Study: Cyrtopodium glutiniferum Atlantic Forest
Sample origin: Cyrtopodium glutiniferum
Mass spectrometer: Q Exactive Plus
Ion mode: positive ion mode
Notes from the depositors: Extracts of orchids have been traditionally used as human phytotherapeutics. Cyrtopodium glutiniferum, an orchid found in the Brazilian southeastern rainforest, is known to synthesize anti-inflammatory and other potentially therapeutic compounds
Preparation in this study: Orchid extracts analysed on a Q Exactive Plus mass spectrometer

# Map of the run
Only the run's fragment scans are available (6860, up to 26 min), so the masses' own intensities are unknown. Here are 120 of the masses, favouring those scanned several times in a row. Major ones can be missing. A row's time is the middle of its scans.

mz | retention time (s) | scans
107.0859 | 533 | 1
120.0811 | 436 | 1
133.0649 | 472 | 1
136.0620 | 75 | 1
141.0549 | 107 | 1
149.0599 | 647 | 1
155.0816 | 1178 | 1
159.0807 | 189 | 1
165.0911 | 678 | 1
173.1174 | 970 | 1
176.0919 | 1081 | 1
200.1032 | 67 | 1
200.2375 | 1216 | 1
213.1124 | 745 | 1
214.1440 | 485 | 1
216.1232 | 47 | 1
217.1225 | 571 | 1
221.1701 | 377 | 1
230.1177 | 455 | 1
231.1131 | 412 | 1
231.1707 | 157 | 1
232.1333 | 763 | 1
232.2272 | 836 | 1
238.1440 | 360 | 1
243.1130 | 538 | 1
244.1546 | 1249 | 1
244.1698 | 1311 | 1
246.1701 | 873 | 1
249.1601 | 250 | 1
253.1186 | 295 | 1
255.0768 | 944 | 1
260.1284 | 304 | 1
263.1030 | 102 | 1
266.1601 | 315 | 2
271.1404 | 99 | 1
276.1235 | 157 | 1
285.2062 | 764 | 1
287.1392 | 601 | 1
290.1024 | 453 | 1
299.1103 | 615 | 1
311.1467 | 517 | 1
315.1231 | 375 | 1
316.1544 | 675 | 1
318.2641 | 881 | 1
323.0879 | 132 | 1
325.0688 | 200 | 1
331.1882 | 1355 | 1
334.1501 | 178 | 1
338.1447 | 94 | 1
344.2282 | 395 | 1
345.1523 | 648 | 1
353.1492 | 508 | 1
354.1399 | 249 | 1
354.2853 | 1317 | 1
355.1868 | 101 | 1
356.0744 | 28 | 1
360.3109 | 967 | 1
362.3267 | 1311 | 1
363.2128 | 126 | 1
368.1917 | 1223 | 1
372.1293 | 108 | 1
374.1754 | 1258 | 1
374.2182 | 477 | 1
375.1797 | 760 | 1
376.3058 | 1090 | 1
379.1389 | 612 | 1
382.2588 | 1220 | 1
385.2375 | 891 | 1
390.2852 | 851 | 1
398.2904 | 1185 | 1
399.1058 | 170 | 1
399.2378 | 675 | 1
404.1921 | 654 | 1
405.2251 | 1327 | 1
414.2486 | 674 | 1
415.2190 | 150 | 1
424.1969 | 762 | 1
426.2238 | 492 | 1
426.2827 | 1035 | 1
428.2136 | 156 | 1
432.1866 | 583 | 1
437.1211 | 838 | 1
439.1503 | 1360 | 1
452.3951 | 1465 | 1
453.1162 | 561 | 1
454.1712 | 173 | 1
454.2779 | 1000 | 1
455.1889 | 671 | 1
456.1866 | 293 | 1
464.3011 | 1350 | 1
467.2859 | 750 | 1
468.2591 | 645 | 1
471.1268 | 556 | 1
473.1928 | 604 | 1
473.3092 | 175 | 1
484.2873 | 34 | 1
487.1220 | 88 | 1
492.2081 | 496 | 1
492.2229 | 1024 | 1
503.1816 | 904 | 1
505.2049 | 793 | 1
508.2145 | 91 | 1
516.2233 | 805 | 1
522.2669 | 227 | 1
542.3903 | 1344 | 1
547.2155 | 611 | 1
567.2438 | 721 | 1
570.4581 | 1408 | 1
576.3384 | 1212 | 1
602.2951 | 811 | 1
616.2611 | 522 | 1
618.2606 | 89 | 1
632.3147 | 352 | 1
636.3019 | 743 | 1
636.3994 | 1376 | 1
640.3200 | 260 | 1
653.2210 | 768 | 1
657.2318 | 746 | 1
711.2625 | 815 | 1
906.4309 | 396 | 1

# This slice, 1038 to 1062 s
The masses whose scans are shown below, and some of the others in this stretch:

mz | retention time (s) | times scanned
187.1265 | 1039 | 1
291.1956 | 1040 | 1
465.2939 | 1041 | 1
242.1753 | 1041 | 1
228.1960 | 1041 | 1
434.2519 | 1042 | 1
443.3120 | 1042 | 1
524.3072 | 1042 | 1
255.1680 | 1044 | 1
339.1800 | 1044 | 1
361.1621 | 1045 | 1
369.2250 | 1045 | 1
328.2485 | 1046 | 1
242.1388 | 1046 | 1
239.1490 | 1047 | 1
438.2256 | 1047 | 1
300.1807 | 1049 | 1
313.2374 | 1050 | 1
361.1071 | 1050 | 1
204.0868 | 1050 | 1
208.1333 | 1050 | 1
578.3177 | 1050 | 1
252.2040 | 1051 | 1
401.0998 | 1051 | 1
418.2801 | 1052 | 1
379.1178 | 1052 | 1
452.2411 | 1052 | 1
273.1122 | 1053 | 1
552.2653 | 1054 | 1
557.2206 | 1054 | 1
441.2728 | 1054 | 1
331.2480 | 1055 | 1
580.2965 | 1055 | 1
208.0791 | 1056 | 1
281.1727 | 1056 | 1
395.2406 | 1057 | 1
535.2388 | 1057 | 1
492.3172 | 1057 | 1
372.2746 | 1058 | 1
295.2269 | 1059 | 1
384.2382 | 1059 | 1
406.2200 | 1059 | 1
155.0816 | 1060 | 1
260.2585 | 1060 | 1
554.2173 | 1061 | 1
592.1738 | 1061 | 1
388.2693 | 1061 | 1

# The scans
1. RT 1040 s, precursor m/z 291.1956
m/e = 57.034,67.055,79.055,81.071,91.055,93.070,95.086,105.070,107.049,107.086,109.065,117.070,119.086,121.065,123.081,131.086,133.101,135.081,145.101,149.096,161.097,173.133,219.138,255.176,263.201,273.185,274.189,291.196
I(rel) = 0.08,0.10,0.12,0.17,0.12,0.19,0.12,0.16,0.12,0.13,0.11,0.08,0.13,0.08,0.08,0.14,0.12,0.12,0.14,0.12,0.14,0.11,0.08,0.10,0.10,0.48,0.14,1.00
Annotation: Level 3: related to the [M+H]+ ion of 8-[3-oxo-2-[(E)-pent-2-enyl]cyclopenten-1-yl]octanoic acid, CCC=CCC1=C(CCCCCCCC(=O)O)CCC1=O, with -H2 (-2.0157 Da). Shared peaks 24, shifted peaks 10. Formula C18H26O3, [M+H]+. Suggests two fewer hydrogens (one more ring or double bond). The formula is firmer than the structure.

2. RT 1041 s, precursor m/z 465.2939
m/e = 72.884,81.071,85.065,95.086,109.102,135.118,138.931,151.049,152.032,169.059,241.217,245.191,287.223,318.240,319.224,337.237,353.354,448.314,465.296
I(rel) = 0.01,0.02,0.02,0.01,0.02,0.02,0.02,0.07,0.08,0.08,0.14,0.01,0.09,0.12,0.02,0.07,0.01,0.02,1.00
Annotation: C23H42N2NaO6+; most likely C23H42N2O6 as [M+Na]+. No structure assigned.

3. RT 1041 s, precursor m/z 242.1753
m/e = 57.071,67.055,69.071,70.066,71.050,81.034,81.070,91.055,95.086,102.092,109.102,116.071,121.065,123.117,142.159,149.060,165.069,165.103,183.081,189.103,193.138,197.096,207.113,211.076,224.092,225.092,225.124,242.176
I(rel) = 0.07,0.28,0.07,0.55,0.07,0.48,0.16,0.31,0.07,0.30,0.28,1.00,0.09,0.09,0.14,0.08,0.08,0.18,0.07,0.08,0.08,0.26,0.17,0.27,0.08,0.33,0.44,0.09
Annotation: C13H24NO3+; most likely C13H23NO3 as [M+H]+. No structure assigned.
Candidates for C13H23NO3 [M+H]+, with the chance of each:
  1-octanoylpyrrolidine-2-carboxylic acid, CCCCCCCC(=O)N1CCCC1C(=O)O: 0.10
  not listed: 0.90

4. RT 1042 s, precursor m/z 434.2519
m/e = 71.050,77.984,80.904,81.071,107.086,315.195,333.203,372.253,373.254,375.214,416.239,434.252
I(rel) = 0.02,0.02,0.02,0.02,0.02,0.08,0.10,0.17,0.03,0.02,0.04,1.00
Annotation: C22H37NNaO6+; most likely C22H37NO6 as [M+Na]+. No structure assigned.

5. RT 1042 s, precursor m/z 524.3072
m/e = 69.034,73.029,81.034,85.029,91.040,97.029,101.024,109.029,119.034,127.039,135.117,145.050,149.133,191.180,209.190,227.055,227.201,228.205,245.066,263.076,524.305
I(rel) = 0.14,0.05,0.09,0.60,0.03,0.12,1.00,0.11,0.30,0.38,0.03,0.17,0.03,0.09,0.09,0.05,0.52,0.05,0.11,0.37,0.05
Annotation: C24H46NO11+; most likely C24H42O11 as [M+NH4]+. No structure assigned. Likely class: Saccharolipids.

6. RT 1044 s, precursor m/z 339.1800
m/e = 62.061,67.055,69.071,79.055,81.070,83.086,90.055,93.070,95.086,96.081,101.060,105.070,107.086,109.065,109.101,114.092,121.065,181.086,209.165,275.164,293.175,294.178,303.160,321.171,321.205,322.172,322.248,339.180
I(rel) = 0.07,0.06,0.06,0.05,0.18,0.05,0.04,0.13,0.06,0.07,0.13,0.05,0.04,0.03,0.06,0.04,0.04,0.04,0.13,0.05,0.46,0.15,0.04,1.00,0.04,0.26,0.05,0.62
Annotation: Neutral losses: H2O to 321.171, CH2O2 to 293.175. Low-mass fragments fit 101.060 C5H9O2+, 96.081 C6H10N+, 93.070 C7H9+, 81.070 C6H9+, 69.071 C5H9+.

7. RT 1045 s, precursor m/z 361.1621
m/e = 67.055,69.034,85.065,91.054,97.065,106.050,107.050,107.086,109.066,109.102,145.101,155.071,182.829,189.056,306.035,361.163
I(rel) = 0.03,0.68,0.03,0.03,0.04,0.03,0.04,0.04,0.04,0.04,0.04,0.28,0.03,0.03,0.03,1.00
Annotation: Tentatively Trimethylolpropane trimethacrylate, C=C(C)C(=O)OCC(CC)(COC(=O)C(=C)C)COC(=O)C(=C)C (C18H26O6, [M+Na]+).

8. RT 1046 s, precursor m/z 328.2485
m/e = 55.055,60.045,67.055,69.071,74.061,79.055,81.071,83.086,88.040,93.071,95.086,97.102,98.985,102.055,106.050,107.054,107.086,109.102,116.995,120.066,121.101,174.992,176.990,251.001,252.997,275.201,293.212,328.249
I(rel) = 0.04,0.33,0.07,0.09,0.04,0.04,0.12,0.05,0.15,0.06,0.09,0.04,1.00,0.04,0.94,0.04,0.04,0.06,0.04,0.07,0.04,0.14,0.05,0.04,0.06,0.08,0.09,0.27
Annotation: C18H34NO4+; most likely C18H33NO4 as [M+H]+. No structure assigned.

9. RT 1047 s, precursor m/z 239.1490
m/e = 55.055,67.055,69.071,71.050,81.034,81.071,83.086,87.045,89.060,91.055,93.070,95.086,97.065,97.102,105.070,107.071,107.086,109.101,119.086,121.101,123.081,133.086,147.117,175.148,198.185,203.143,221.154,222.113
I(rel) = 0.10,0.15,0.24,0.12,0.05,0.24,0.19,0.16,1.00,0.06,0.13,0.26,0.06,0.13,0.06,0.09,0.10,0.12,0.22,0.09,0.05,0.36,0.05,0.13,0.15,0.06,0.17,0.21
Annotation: Ion formula C10H23O6+; adduct and structure open.
Candidates for C10H22O6 [M+H]+, with the chance of each:
  pentaethylene glycol, OCCOCCOCCOCCOCCO: 0.18
  not listed: 0.82

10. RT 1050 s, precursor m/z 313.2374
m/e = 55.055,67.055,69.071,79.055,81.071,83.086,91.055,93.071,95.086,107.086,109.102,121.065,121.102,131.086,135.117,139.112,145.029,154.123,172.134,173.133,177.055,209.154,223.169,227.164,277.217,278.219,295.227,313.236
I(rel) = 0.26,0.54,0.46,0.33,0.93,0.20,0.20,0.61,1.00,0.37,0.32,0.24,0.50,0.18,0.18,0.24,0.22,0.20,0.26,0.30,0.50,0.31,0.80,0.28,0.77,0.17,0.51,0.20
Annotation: Ion formula C18H33O4+; adduct and structure open.

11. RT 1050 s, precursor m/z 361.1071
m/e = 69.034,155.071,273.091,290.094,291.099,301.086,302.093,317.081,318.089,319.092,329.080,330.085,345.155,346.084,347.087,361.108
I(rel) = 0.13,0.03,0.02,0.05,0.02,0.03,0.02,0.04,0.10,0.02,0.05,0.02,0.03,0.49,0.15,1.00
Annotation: Ion formula C22H17O5+; adduct and structure open.
Candidates for C22H16O5 [M+H]+, with the chance of each:
  latinone, COC1=CC(=O)c2cc(-c3ccccc3)c3cc(O)c(OC)cc3c2C1=O: 0.12
  COc1ccc(C=C2c3cccc(O)c3C(=O)c3c(O)cccc32)cc1O: 0.04
  not listed: 0.84

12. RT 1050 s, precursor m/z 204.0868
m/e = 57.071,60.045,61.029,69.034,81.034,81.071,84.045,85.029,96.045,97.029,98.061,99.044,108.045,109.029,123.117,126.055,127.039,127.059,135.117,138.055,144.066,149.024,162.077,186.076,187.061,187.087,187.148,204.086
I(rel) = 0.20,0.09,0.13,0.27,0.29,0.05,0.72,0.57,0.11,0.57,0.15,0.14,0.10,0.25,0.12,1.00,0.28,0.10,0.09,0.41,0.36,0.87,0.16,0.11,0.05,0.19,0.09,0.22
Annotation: Ion formula C8H14NO5+; adduct and structure open.

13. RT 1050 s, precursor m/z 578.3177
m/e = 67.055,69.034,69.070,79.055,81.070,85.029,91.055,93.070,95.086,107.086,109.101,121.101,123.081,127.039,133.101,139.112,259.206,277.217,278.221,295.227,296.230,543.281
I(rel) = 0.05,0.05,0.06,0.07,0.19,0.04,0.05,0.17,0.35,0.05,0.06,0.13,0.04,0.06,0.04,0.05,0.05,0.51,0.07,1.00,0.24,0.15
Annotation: C27H48NO12+; most likely C27H44O12 as [M+NH4]+. No structure assigned.

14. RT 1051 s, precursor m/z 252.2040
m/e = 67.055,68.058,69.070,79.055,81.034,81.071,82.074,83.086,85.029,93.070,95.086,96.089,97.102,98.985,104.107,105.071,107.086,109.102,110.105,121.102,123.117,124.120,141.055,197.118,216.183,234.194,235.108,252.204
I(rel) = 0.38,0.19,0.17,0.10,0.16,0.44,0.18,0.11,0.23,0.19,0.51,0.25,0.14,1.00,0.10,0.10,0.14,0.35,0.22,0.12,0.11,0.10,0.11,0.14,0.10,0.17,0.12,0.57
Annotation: Best ion formula, uncertain: C16H27O2+. What was isolated is the M+1 isotope of that ion.

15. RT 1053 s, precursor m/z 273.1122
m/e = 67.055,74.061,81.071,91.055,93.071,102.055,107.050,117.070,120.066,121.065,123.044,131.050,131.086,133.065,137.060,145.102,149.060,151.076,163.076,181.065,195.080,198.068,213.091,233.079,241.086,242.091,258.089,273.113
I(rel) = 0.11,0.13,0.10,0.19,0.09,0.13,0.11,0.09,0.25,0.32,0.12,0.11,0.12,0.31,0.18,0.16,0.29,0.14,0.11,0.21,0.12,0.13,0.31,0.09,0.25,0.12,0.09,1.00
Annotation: Ion formula C16H17O4+; adduct and structure open. Likely class: Stilbenes.

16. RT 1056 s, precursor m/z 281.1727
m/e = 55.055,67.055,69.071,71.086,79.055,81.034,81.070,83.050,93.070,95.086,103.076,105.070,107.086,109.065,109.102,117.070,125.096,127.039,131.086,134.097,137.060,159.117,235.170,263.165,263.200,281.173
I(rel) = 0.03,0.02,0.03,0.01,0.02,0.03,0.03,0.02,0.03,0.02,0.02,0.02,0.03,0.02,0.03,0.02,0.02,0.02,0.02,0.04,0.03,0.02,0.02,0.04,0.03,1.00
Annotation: Best ion formula, uncertain: C14H26NaO4+. The call may need more than this one scan.

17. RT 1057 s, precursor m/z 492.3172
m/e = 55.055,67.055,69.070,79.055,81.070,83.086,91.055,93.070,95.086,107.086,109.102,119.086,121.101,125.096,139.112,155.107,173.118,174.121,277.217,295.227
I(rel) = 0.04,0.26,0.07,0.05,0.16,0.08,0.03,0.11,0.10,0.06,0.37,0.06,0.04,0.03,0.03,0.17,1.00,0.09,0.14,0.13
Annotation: C24H46NO9+; most likely C24H42O9 as [M+NH4]+. No structure assigned.

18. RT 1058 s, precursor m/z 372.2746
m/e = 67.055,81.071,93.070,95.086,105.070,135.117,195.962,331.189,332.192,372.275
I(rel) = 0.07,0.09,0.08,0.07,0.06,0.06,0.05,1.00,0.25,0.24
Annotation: Best ion formula, uncertain: C20H38NO5+. Another ion of the same compound would help confirm this. Some main peaks are unassigned, so the spectrum may be mixed.

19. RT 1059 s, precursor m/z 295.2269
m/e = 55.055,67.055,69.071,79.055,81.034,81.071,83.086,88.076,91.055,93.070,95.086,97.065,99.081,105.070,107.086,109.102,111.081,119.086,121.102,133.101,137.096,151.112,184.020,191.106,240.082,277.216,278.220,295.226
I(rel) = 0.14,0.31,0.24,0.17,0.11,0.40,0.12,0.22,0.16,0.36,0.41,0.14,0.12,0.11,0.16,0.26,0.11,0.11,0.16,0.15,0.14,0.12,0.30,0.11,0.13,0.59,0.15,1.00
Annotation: Ion formula C18H31O3+; adduct and structure open.

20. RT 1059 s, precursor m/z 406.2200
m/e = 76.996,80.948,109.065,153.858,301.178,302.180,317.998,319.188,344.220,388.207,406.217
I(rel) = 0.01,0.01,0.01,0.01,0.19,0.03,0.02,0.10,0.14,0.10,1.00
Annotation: Low-mass fragments fit 109.065 C7H9O+.

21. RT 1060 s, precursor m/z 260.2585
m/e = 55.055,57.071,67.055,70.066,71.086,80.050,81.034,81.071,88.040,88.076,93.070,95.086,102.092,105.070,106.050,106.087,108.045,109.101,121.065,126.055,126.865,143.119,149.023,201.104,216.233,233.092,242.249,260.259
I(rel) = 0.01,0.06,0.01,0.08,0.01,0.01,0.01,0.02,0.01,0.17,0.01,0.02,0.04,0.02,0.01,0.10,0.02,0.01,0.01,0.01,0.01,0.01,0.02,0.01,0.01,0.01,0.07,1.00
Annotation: Ion formula C15H34NO2+; adduct and structure open. Likely class: Fatty Acyls.

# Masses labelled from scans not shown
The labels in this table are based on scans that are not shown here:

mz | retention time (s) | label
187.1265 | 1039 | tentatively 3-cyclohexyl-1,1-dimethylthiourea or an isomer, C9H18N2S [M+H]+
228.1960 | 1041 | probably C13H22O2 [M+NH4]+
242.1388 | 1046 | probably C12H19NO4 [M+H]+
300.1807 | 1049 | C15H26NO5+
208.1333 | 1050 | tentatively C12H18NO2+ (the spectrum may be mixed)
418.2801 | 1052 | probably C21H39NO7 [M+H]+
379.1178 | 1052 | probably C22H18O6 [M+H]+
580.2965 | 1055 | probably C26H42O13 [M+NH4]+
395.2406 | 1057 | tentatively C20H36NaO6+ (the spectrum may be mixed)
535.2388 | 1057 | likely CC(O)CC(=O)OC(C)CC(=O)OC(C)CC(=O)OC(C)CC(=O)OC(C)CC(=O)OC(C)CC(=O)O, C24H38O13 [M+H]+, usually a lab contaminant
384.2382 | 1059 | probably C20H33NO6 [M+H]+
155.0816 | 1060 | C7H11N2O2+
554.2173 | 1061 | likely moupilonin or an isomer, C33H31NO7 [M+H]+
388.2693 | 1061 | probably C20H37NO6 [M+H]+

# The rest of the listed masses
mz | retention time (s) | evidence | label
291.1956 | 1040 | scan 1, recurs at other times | probably C18H26O3 [M+H]+ (perhaps background, or a peak's tail)
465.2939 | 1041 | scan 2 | probably C23H42N2O6 [M+Na]+
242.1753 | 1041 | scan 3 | probably C13H23NO3 [M+H]+
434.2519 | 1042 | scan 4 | probably C22H37NO6 [M+Na]+
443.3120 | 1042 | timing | probably [M+H]+ of the molecule that gives 465.2939 (C23H42N2O6)
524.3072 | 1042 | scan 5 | probably C24H42O11 [M+NH4]+
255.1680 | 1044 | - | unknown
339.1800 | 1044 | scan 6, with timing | probably [M+H]+ of the molecule that gives 361.1621 (tentatively Trimethylolpropane trimethacrylate), usually a lab contaminant
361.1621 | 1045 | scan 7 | tentatively Trimethylolpropane trimethacrylate, C18H26O6 [M+Na]+, usually a lab contaminant
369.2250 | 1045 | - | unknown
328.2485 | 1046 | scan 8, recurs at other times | probably C18H33NO4 [M+H]+ (perhaps background, or a peak's tail)
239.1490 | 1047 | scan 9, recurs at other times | C10H23O6+ (perhaps background, or a peak's tail)
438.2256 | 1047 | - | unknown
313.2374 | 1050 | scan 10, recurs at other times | C18H33O4+ (perhaps background, or a peak's tail)
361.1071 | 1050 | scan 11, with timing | probably [M+H-H2O]+ of the molecule that gives 379.1178 (C22H18O6)
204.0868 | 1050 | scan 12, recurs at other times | C8H14NO5+ (perhaps background, or a peak's tail)
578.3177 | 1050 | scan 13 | probably C27H44O12 [M+NH4]+
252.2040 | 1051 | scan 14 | perhaps an isotope peak of C16H27O2+
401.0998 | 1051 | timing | probably [M+Na]+ of the molecule that gives 379.1178 (C22H18O6)
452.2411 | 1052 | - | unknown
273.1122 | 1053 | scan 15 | C16H17O4+
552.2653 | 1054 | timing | probably [M+NH4]+ of the molecule that gives 535.2388 (C24H38O13), usually a lab contaminant
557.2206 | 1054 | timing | probably [M+Na]+ of the molecule that gives 535.2388 (C24H38O13), usually a lab contaminant
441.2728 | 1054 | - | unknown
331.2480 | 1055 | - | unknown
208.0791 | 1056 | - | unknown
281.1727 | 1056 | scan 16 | tentatively C14H26NaO4+
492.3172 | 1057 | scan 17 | probably C24H42O9 [M+NH4]+
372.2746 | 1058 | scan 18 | tentatively C20H38NO5+ (the spectrum may be mixed)
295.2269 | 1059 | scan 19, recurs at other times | C18H31O3+ (perhaps background, or a peak's tail)
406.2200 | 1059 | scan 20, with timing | probably [M+Na]+ of the molecule that gives 384.2382 (C20H33NO6)
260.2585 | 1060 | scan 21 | C15H34NO2+
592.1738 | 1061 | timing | probably [M+K]+ of the molecule that gives 554.2173 (likely moupilonin or an isomer)

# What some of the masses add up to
- At 1041 s, 2 masses probably come from one molecule, C23H42N2O6: 465.2939 [M+Na]+ and 443.3120 [M+H]+.
- At 1045 s, 2 masses probably come from one molecule, tentatively Trimethylolpropane trimethacrylate (C18H26O6), usually a lab contaminant: 361.1621 [M+Na]+ and 339.1800 [M+H]+.
- At 1052 s, 3 masses probably come from one molecule, C22H18O6: 379.1178 [M+H]+, 401.0998 [M+Na]+ and 361.1071 [M+H-H2O]+.
- At 1057 s, 3 masses probably come from one molecule, likely CC(O)CC(=O)OC(C)CC(=O)OC(C)CC(=O)OC(C)CC(=O)OC(C)CC(=O)OC(C)CC(=O)O (C24H38O13), usually a lab contaminant: 535.2388 [M+H]+, 557.2206 [M+Na]+ and 552.2653 [M+NH4]+.
- At 1059 s, 2 masses probably come from one molecule, C20H33NO6: 384.2382 [M+H]+ and 406.2200 [M+Na]+.
- At 1061 s, 2 masses probably come from one molecule, likely moupilonin or an isomer (C33H31NO7): 554.2173 [M+H]+ and 592.1738 [M+K]+.